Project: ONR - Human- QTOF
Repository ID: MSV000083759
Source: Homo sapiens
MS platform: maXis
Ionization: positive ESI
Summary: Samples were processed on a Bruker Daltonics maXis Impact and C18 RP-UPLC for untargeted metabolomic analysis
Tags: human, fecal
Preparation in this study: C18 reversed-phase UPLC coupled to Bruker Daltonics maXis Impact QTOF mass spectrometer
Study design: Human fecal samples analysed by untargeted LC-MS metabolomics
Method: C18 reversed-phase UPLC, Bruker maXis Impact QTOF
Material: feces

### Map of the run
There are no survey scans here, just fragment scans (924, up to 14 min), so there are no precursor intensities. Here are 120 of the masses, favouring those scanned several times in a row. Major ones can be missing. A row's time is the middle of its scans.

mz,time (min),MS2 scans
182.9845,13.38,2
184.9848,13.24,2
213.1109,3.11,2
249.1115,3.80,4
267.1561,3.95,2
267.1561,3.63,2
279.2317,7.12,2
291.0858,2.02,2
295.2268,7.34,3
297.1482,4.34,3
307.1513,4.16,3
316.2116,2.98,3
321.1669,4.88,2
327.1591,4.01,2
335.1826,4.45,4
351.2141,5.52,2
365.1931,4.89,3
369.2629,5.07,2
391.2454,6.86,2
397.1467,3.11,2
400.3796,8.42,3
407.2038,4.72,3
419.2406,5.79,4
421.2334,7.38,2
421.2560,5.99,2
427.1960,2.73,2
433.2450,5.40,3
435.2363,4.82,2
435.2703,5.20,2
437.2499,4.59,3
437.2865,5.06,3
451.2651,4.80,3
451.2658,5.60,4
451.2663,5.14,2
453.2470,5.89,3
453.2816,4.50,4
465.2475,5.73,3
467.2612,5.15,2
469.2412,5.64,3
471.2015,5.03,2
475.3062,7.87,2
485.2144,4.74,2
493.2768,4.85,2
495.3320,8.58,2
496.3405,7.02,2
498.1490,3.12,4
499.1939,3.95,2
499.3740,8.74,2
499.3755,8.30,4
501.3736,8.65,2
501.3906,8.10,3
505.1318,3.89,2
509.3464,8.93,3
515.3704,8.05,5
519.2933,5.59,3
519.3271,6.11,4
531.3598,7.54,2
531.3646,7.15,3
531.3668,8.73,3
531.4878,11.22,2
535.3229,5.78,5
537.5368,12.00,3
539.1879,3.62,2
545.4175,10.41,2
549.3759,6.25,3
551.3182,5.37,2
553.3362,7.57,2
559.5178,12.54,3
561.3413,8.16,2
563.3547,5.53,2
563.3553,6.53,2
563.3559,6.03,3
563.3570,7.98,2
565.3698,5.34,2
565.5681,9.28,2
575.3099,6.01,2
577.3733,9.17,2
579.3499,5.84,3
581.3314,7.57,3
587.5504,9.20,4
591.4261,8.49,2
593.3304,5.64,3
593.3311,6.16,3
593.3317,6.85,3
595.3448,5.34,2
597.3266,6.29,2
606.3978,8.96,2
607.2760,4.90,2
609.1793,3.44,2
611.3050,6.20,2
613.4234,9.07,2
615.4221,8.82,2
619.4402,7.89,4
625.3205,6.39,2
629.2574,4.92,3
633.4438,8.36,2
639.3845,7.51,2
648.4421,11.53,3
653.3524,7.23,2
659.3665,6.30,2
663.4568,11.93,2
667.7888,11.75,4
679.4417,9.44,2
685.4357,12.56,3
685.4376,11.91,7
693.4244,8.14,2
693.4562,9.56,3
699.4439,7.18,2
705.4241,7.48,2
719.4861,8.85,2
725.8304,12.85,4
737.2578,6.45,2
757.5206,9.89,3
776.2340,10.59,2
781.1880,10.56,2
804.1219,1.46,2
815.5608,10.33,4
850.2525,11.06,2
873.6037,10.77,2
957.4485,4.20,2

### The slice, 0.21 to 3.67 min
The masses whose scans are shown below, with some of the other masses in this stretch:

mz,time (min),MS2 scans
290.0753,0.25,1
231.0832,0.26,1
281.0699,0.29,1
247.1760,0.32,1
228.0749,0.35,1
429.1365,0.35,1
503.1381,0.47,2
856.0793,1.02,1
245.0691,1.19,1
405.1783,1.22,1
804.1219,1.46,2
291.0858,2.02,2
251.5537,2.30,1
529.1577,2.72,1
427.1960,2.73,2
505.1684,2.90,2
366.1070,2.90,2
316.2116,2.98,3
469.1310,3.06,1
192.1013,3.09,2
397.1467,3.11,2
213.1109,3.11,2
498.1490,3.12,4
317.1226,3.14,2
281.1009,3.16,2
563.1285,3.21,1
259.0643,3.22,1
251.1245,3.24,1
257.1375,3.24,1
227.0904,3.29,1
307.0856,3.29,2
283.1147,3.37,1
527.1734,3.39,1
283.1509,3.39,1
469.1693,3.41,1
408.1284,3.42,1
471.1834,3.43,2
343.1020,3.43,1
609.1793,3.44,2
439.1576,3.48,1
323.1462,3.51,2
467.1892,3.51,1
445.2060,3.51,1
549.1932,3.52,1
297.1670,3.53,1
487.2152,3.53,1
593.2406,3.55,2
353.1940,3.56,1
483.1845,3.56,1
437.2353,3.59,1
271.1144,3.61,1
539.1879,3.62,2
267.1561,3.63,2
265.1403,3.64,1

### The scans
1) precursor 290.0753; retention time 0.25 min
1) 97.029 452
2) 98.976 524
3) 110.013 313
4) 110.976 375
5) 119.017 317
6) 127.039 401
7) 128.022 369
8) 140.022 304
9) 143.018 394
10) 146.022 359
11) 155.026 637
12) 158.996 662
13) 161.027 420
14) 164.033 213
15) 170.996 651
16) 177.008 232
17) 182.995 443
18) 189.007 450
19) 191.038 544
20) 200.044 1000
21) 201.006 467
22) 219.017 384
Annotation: Mass differences fit C6H10O5 to 128.022, C6H12O6 to 110.013. Formula: undetermined. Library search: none.

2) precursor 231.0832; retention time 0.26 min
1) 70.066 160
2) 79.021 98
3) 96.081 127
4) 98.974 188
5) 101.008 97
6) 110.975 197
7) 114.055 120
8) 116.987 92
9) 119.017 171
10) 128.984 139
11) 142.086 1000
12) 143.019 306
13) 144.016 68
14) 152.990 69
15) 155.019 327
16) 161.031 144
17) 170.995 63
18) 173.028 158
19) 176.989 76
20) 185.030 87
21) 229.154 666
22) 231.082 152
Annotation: Formula: undetermined. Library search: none.

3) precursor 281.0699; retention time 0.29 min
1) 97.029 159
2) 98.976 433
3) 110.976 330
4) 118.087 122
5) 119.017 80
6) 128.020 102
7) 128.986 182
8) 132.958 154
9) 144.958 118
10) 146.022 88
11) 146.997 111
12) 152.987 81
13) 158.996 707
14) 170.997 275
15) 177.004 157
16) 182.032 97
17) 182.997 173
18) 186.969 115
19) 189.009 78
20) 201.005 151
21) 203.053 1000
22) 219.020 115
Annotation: Reads as metal adduct ion. (p = 0.52)

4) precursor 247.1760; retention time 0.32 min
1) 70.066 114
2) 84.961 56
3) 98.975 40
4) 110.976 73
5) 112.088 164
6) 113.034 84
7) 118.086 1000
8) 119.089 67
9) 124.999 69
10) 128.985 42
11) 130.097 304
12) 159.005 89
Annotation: Small ions: 118.086 C5H12NO2+, 70.066 C4H8N+. Ranked ion formulas (unconfirmed): C10H23N4O3+ 0.30. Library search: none.

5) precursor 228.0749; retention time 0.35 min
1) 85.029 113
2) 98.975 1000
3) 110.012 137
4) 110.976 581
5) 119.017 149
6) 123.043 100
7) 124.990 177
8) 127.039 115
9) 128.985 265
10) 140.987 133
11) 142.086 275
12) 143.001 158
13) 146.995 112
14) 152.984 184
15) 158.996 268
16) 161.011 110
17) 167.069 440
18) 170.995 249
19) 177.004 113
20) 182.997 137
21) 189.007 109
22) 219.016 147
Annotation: Reads as calcium adduct ion (CaC5H18NO6+). (p = 0.59)

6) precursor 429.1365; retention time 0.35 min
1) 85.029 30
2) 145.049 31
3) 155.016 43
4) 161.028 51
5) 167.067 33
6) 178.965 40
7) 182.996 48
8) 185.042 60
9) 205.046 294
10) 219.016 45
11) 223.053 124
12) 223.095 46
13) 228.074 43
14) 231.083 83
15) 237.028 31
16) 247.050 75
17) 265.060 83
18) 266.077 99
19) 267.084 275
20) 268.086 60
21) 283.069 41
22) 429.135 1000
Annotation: Best ion formula, uncertain: C17H26NaO11+. (p = 0.83).
Peak assignments:
m/z 429.135 precursor
m/z 267.084 C11H16NaO6+ loss of C6H10O5
m/z 266.077 C11H15NaO6+•
m/z 231.083 C8H16NaO6+ loss of C9H10O5
m/z 205.046 C9H10NaO4+
m/z 185.042 C6H10NaO5+
m/z 167.067 C7H12NaO3+
m/z 145.049 C6H9O4+
m/z 85.029 C4H5O2+

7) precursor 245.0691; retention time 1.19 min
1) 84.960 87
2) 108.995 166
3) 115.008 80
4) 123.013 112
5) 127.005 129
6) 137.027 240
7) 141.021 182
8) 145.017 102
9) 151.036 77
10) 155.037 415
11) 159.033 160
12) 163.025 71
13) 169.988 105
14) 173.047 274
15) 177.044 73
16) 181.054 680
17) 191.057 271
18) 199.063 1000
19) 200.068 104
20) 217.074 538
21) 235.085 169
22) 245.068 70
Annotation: Mass differences fit CO to 217.074, CH2O2 to 199.063, CH2O2 + H2O to 181.054. Formula: undetermined. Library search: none.

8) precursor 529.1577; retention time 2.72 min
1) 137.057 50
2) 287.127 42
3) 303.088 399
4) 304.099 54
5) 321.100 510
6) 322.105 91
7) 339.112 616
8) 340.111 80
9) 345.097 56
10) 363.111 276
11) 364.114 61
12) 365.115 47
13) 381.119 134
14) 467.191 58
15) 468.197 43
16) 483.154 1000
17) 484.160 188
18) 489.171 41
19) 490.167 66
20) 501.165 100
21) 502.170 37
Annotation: Mass differences fit CH2O2 to 483.154. Ranked ion formulas (unconfirmed): C29H25N2O8+ 0.10. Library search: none.

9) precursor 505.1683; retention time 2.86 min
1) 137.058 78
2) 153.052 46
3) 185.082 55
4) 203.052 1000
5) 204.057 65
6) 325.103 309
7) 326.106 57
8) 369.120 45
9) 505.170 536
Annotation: Tentatively Hovetrichoside A, COc1cc(C(CO)C(OC2OC(CO)C(O)C(O)C2O)c2ccc(O)c(OC)c2)ccc1O or a related isomer (C23H30O11, [M+Na]+). (p = 0.61). Likely class: Stilbenes.
Peak assignments:
m/z 505.170 precursor
m/z 369.120 C17H21O9+ loss of C6H9NaO2
m/z 325.103 C17H18NaO5+ loss of C6H12O6
m/z 203.052 C6H12NaO6+
m/z 185.082 C9H13O4+
m/z 153.052 C6H10NaO3+
m/z 137.058 C6H10NaO2+

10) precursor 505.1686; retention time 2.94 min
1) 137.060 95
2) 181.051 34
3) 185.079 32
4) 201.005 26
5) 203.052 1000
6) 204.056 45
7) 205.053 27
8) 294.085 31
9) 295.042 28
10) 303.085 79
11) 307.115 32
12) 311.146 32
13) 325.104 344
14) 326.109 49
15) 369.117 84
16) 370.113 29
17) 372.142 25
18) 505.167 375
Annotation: Tentatively Hovetrichoside A, COc1cc(C(CO)C(OC2OC(CO)C(O)C(O)C2O)c2ccc(O)c(OC)c2)ccc1O or a related isomer (C23H30O11, [M+Na]+). (p = 0.60). Likely class: Stilbenes.
Peak assignments:
m/z 505.167 precursor
m/z 325.104 C17H18NaO5+ loss of C6H12O6
m/z 203.052 C6H12NaO6+
m/z 137.060 C8H9O2+

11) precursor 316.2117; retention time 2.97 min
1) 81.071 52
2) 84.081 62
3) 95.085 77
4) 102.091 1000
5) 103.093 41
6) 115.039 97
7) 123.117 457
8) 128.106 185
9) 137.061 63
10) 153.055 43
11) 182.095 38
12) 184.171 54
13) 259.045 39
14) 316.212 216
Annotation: Ion C16H30NO5+, likely [M+H]+ of C16H29NO5; structure open. (p = 0.90). Likely class: Fatty Acyls.
Structure candidates for C16H29NO5 [M+H]+, most likely first:
COC(=O)CCC(=O)OCCN1C(C)(C)CC(O)CC1(C)C (11%)
CC1(C)CC(OC(=O)CCCC(=O)O)CC(C)(C)N1CCO (in silico) (3%)
COC(=O)CCC(=O)OC1CC(C)(C)N(CCO)C(C)(C)C1 (in silico) (3%)
something else (83%)
Peak assignments:
m/z 316.212 precursor
m/z 184.171 C11H22NO+ loss of C5H8O4
m/z 153.055 C8H9O3+
m/z 128.106 C7H14NO+ loss of C9H16O4
m/z 123.117 C9H15+ loss of C7H15NO5
m/z 115.039 C5H7O3+
m/z 102.091 C5H12NO+
m/z 95.085 C7H11+
m/z 84.081 C5H10N+
m/z 81.071 C6H9+

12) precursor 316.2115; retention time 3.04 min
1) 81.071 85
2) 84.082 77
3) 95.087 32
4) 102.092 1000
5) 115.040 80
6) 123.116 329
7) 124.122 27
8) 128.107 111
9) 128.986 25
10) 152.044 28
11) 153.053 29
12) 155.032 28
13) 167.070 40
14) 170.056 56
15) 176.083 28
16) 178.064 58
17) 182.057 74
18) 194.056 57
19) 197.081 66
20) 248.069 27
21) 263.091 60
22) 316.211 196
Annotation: Ion C16H30NO5+, likely [M+H]+ of C16H29NO5; structure open. (p = 0.83).
Peak assignments:
m/z 316.211 precursor
m/z 167.070 C9H11O3+
m/z 128.107 C7H14NO+ loss of C9H16O4
m/z 123.116 C9H15+ loss of C7H15NO5
m/z 115.040 C5H7O3+
m/z 102.092 C5H12NO+
m/z 84.082 C5H10N+
m/z 81.071 C6H9+

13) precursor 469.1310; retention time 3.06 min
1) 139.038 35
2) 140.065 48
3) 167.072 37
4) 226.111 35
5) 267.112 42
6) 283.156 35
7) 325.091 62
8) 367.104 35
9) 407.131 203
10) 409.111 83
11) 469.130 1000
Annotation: Tentatively COc1cc(OC2OC(COC(=O)CC(C)(O)CC(=O)O)C(O)C(O)C2O)ccc1O or a related isomer (C19H26O12, [M+Na]+). (p = 0.59). Likely class: Saccharolipids.
Peak assignments:
m/z 469.130 precursor
m/z 409.111 C17H22NaO10+ loss of C2H4O2
m/z 407.131 C18H24NaO9+ loss of CH2O3
m/z 367.104 C17H19O9+
m/z 283.156 C15H23O5+ loss of C4H3NaO7

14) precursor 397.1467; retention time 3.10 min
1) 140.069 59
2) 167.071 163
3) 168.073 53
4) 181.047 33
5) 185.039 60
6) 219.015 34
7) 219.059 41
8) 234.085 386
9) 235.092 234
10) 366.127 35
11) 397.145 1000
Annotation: Tentatively Dihydrosyringin, COc1cc(CCCO)cc(OC)c1OC1OC(CO)C(O)C(O)C1O or a related isomer (C17H26O9, [M+Na]+). (p = 0.50).
Structure candidates for C17H26O9 [M+Na]+, most likely first:
Dihydrosyringin, COc1cc(CCCO)cc(OC)c1OC1OC(CO)C(O)C(O)C1O (41%)
something else (59%)
Peak assignments:
m/z 397.145 precursor
m/z 234.085 C11H15NaO4+•
m/z 219.015 C7H7O8+ loss of C10H19NaO
m/z 181.047 C7H10NaO4+
m/z 167.071 C9H11O3+

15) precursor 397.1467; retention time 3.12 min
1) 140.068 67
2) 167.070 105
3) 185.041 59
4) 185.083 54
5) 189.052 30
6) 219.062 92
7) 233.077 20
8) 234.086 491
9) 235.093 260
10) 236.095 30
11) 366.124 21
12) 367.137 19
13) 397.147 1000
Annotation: Tentatively Dihydrosyringin, COc1cc(CCCO)cc(OC)c1OC1OC(CO)C(O)C(O)C1O or a related isomer (C17H26O9, [M+Na]+). (p = 0.52). Likely class: Organooxygen compounds.
Peak assignments:
m/z 397.147 precursor
m/z 235.093 C11H16NaO4+ loss of C6H10O5
m/z 234.086 C11H15NaO4+•
m/z 219.062 C10H12NaO4+ loss of C7H14O5
m/z 189.052 C9H10NaO3+
m/z 185.041 C6H10NaO5+
m/z 167.070 C9H11O3+

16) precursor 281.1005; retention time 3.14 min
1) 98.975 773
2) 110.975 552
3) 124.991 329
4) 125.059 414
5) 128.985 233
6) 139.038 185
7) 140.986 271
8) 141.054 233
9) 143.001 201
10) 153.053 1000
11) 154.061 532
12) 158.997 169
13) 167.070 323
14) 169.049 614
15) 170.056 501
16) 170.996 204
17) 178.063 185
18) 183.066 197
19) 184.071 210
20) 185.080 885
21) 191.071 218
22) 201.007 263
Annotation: Ion C14H17O6+, likely [M+H]+ of C14H16O6; structure open.

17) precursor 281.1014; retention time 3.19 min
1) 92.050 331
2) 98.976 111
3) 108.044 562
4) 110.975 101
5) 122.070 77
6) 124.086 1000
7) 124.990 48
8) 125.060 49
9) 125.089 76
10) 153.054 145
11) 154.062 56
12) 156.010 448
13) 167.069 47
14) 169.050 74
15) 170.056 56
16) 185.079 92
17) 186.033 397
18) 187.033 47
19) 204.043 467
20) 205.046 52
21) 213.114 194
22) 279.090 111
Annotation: Best ion formula, uncertain: C14H17O6+. This scan alone may not settle the call. Much of the strong signal is not assigned to this ion.

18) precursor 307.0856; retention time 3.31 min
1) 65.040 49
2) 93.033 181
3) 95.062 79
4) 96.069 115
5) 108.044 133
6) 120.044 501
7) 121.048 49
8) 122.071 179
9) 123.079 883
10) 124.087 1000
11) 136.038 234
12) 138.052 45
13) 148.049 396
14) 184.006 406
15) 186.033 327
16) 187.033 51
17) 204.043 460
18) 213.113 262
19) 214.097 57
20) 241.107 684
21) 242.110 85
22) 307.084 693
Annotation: [M+H]+ of C13H14N4O3S, probably Cc1cc(C)nc(NS(=O)(=O)c2ccc(NC=O)cc2)n1. (p = 0.72). Likely class: Benzene and substituted derivatives.
Structure candidates for C13H14N4O3S [M+H]+, most likely first:
Cc1cc(C)nc(NS(=O)(=O)c2ccc(NC=O)cc2)n1 (72%)
something else (28%)
Peak assignments:
m/z 307.084 precursor
m/z 241.107 C13H13N4O+ loss of H2O2S
m/z 214.097 C12H12N3O+ loss of CH3NO2S
m/z 213.113 C12H13N4+ loss of CH2O3S
m/z 204.043 C6H10N3O3S+ loss of C7H5N
m/z 187.033 C10H7N2S+ loss of C3H8N2O3
m/z 186.033 C6H8N3O2S+ loss of C7H7NO
m/z 184.006 C7H6NO3S+ loss of C6H9N3
m/z 124.087 C6H10N3+ loss of C7H5NO3S
m/z 123.079 C6H9N3+•
m/z 122.071 C6H8N3+ loss of C7H7NO3S
m/z 120.044 C7H6NO+ loss of C6H9N3O2S
m/z 108.044 C6H6NO+ loss of C7H9N3O2S
m/z 93.033 C6H5O+

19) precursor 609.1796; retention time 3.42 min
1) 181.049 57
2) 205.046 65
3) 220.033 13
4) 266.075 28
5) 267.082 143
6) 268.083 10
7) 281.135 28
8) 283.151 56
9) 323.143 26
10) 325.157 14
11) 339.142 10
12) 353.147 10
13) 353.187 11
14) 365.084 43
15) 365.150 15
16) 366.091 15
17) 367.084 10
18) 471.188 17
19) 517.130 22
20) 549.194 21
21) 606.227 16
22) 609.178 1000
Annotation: Ion C26H34NaO15+, likely [M+Na]+ of C26H34O15; structure open. This scan alone may not settle the call. (p = 0.87).
Peak assignments:
m/z 609.178 precursor
m/z 367.084 C11H20NaO12+
m/z 353.147 C14H25O10+
m/z 283.151 C13H24NaO5+
m/z 181.049 C9H9O4+

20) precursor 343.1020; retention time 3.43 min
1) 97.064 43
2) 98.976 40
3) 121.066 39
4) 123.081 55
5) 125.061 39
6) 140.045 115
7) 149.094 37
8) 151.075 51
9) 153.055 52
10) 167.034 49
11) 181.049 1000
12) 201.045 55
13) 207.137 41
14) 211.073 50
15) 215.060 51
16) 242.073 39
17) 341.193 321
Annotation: Tentatively COc1cc(C(=O)OCC2OC(O)C(O)C(O)C2O)cc(OC)c1O or a related isomer (C15H20O10, [M+H-H2O]+). (p = 0.50).
Structure candidates, most likely first:
COc1cc(C(=O)OCC2OC(O)C(O)C(O)C2O)cc(OC)c1O as [M+H-H2O]+ (43%)
Benzoic acid + 1O, 2MeO, O-Hex, COc1cc(C(=O)OC2OC(CO)C(O)C(O)C2O)cc(OC)c1O as [M+H-H2O]+ (6%)
COc1cc(C(=O)OC2C(O)OC(CO)C(O)C2O)cc(OC)c1O as [M+H-H2O]+ (5%)
COc1cc(C(=O)OC2C(O)C(O)OC(CO)C2O)cc(OC)c1O as [M+H-H2O]+ (in silico) (5%)
COc1cc2cc(OC)c1OC1OC(COC2=O)C(O)C(O)C1O as [M+H]+ (3%)
something else (38%)
Peak assignments:
m/z 181.049 C9H9O4+ loss of C6H10O5
m/z 167.034 C8H7O4+ loss of C7H12O5
m/z 153.055 C8H9O3+ loss of C7H10O6
m/z 151.075 C9H11O2+ loss of C6H8O7
m/z 123.081 C8H11O+
m/z 97.064 C6H9O+

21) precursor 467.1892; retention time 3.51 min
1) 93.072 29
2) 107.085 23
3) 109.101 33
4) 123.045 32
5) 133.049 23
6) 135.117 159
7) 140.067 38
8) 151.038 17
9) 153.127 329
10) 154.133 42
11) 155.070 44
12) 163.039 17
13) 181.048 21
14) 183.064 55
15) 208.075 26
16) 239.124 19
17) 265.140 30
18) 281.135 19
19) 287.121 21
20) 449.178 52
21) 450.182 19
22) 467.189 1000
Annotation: Tentatively dihydrophaseic acid 4-O-glucoside, CC(C=CC1(O)C2(C)COC1(C)CC(OC1OC(CO)C(O)C(O)C1O)C2)=CC(=O)O or a related isomer (C21H32O10, [M+Na]+). (p = 0.65). Likely class: Prenol lipids. Another ion of the same compound would help confirm this.
Peak assignments:
m/z 467.189 precursor
m/z 449.178 C21H30NaO9+ loss of H2O
m/z 281.135 C13H22NaO5+ loss of C8H10O5
m/z 265.140 C13H22NaO4+
m/z 239.124 C11H20NaO4+
m/z 181.048 C7H10NaO4+
m/z 163.039 C9H7O3+
m/z 155.070 C8H11O3+
m/z 153.127 C10H17O+
m/z 135.117 C10H15+
m/z 133.049 C5H9O4+
m/z 123.045 C7H7O2+
m/z 109.101 C8H13+
m/z 107.085 C8H11+

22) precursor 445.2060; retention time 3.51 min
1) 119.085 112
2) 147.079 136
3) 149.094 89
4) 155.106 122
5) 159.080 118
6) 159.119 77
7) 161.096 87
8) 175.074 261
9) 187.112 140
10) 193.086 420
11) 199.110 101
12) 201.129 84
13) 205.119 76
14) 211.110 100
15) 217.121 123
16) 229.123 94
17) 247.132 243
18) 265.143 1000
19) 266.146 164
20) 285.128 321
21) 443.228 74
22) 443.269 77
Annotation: Appears at about the same time as scan 21, and the two masses fit one molecule, C21H32O10, as [M+Na]+ there and [M+H]+ here. From this scan alone: C21H32O10, [M+H]+: CC(C=CC1(O)C2(C)COC1(C)CC(OC1OC(CO)C(O)C(O)C1O)C2)=CC(=O)O or an isomer (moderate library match). Belongs to Lipids and lipid-like molecules > Prenol lipids.
Peak assignments:
m/z 265.143 C15H21O4+ loss of C6H12O6
m/z 247.132 C15H19O3+ loss of C6H14O7
m/z 229.123 C15H17O2+
m/z 217.121 C14H17O2+
m/z 201.129 C14H17O+
m/z 193.086 C11H13O3+
m/z 187.112 C13H15O+
m/z 175.074 C11H11O2+
m/z 161.096 C11H13O+
m/z 159.080 C11H11O+
m/z 119.085 C9H11+

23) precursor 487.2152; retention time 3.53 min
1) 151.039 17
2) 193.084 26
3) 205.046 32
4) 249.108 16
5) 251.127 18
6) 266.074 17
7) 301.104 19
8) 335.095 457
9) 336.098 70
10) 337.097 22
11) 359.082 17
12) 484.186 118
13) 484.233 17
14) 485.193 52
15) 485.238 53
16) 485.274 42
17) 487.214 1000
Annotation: Best ion formula, uncertain: C21H36NaO11+. (p = 0.82).
Peak assignments:
m/z 487.214 precursor
m/z 205.046 C9H10NaO4+
m/z 193.084 C9H14NaO3+

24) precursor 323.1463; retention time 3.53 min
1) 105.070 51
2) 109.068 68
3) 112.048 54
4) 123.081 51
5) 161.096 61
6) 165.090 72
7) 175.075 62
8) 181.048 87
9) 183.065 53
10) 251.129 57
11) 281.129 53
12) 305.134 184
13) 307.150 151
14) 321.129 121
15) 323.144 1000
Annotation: Best ion formula, uncertain: C15H24NaO6+. (p = 0.76).
Peak assignments:
m/z 323.144 precursor
m/z 305.134 C15H22NaO5+ loss of H2O
m/z 251.129 C14H19O4+
m/z 183.065 C9H11O4+ loss of C6H13NaO2
m/z 181.048 C7H10NaO4+ loss of C8H14O2
m/z 175.075 C11H11O2+
m/z 161.096 C11H13O+
m/z 123.081 C8H11O+
m/z 105.070 C8H9+

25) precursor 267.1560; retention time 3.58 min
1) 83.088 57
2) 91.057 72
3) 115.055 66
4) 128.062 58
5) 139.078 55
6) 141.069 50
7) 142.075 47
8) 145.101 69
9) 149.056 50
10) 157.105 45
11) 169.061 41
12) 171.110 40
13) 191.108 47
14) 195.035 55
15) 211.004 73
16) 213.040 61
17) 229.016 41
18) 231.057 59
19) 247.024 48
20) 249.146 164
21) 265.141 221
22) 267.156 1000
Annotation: Best ion formula, uncertain: C13H24NaO4+. This scan alone may not settle the call.

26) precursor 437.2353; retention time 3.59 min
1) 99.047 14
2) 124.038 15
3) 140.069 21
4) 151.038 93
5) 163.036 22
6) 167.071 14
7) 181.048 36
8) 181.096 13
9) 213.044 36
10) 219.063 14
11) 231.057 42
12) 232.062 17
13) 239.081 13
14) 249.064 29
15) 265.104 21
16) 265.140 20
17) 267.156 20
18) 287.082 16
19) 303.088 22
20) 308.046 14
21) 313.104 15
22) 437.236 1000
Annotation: The ion is C18H38NaO10+. Another ion of the same compound would help confirm this.

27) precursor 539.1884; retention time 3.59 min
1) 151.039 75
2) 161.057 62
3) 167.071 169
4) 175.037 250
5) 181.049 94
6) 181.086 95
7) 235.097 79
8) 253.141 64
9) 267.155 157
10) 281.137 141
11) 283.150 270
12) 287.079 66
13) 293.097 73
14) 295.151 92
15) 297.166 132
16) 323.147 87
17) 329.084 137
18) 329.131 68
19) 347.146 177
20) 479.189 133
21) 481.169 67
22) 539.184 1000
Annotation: Best ion formula, uncertain: C27H32NaO10+. This scan alone may not settle the call. (p = 0.75).
Peak assignments:
m/z 539.184 precursor
m/z 295.151 C14H24NaO5+
m/z 293.097 C22H13O+
m/z 267.155 C13H24NaO4+
m/z 253.141 C12H22NaO4+
m/z 235.097 C13H15O4+
m/z 181.086 C10H13O3+
m/z 181.049 C9H9O4+
m/z 175.037 C8H8NaO3+
m/z 167.071 C9H11O3+
m/z 161.057 C8H10NaO2+
m/z 151.039 C8H7O3+

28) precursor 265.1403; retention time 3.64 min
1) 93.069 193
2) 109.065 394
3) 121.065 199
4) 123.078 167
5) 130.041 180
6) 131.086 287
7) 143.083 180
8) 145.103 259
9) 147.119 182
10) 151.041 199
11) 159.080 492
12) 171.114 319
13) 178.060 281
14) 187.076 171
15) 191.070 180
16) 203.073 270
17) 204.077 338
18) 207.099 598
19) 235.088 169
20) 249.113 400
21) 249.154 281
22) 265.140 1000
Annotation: Best ion formula, uncertain: C13H22NaO4+. This scan alone may not settle the call. (p = 0.67).
Peak assignments:
m/z 265.140 precursor
m/z 207.099 C10H16NaO3+ loss of C3H6O
m/z 159.080 C11H11O+
m/z 131.086 C10H11+
m/z 123.078 C6H12NaO+ loss of C7H10O3
m/z 121.065 C8H9O+
m/z 109.065 C7H9O+ loss of C6H13NaO3

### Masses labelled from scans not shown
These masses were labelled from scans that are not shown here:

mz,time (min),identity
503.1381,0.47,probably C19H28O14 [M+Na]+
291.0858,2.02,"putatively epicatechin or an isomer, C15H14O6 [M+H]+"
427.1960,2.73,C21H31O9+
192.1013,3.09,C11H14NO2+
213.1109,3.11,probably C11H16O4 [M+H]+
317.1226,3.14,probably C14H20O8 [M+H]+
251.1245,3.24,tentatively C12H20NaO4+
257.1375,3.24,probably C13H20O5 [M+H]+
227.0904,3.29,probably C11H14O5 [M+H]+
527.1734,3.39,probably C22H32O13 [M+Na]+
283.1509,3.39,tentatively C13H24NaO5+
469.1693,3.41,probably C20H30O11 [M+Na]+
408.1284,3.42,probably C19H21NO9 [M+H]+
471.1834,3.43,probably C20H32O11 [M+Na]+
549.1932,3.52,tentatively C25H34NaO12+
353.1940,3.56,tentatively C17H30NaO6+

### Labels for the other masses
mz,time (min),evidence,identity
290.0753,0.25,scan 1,not assigned
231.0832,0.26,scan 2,not assigned
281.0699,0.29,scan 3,probably a metal adduct ion
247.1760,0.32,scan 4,not assigned
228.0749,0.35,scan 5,probably a calcium adduct ion
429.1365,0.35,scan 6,tentatively C17H26NaO11+
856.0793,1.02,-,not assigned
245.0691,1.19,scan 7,not assigned
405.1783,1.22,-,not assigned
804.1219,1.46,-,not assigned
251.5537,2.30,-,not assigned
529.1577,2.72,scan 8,not assigned
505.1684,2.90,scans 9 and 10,"tentatively Hovetrichoside A or an isomer, C23H30O11 [M+Na]+"
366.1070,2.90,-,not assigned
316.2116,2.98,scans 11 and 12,probably C16H29NO5 [M+H]+
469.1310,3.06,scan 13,"tentatively COc1cc(OC2OC(COC(=O)CC(C)(O)CC(=O)O)C(O)C(O)C2O)ccc1O or an isomer, C19H26O12 [M+Na]+"
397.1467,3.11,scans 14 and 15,"tentatively Dihydrosyringin or an isomer, C17H26O9 [M+Na]+"
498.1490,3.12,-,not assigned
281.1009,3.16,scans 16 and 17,probably C14H16O6 [M+H]+
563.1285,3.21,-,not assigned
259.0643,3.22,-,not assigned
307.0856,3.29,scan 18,"likely Cc1cc(C)nc(NS(=O)(=O)c2ccc(NC=O)cc2)n1, C13H14N4O3S [M+H]+"
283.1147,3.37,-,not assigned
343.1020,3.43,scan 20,"tentatively COc1cc(C(=O)OCC2OC(O)C(O)C(O)C2O)cc(OC)c1O or an isomer, C15H20O10 [M+H-H2O]+"
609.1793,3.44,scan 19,probably C26H34O15 [M+Na]+
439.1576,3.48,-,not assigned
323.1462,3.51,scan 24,tentatively C15H24NaO6+
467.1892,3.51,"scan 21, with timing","tentatively dihydrophaseic acid 4-O-glucoside or an isomer, C21H32O10 [M+Na]+, though it may just be [M+Na]+ of the molecule that gives 445.2060 (C21H32O10)"
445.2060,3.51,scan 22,"tentatively CC(C=CC1(O)C2(C)COC1(C)CC(OC1OC(CO)C(O)C(O)C1O)C2)=CC(=O)O or an isomer, C21H32O10 [M+H]+"
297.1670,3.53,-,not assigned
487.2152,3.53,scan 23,tentatively C21H36NaO11+
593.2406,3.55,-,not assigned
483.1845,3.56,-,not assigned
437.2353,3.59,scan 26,probably C18H38NaO10+
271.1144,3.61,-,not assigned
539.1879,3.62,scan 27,tentatively C27H32NaO10+
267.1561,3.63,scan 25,tentatively C13H24NaO4+
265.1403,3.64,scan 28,tentatively C13H22NaO4+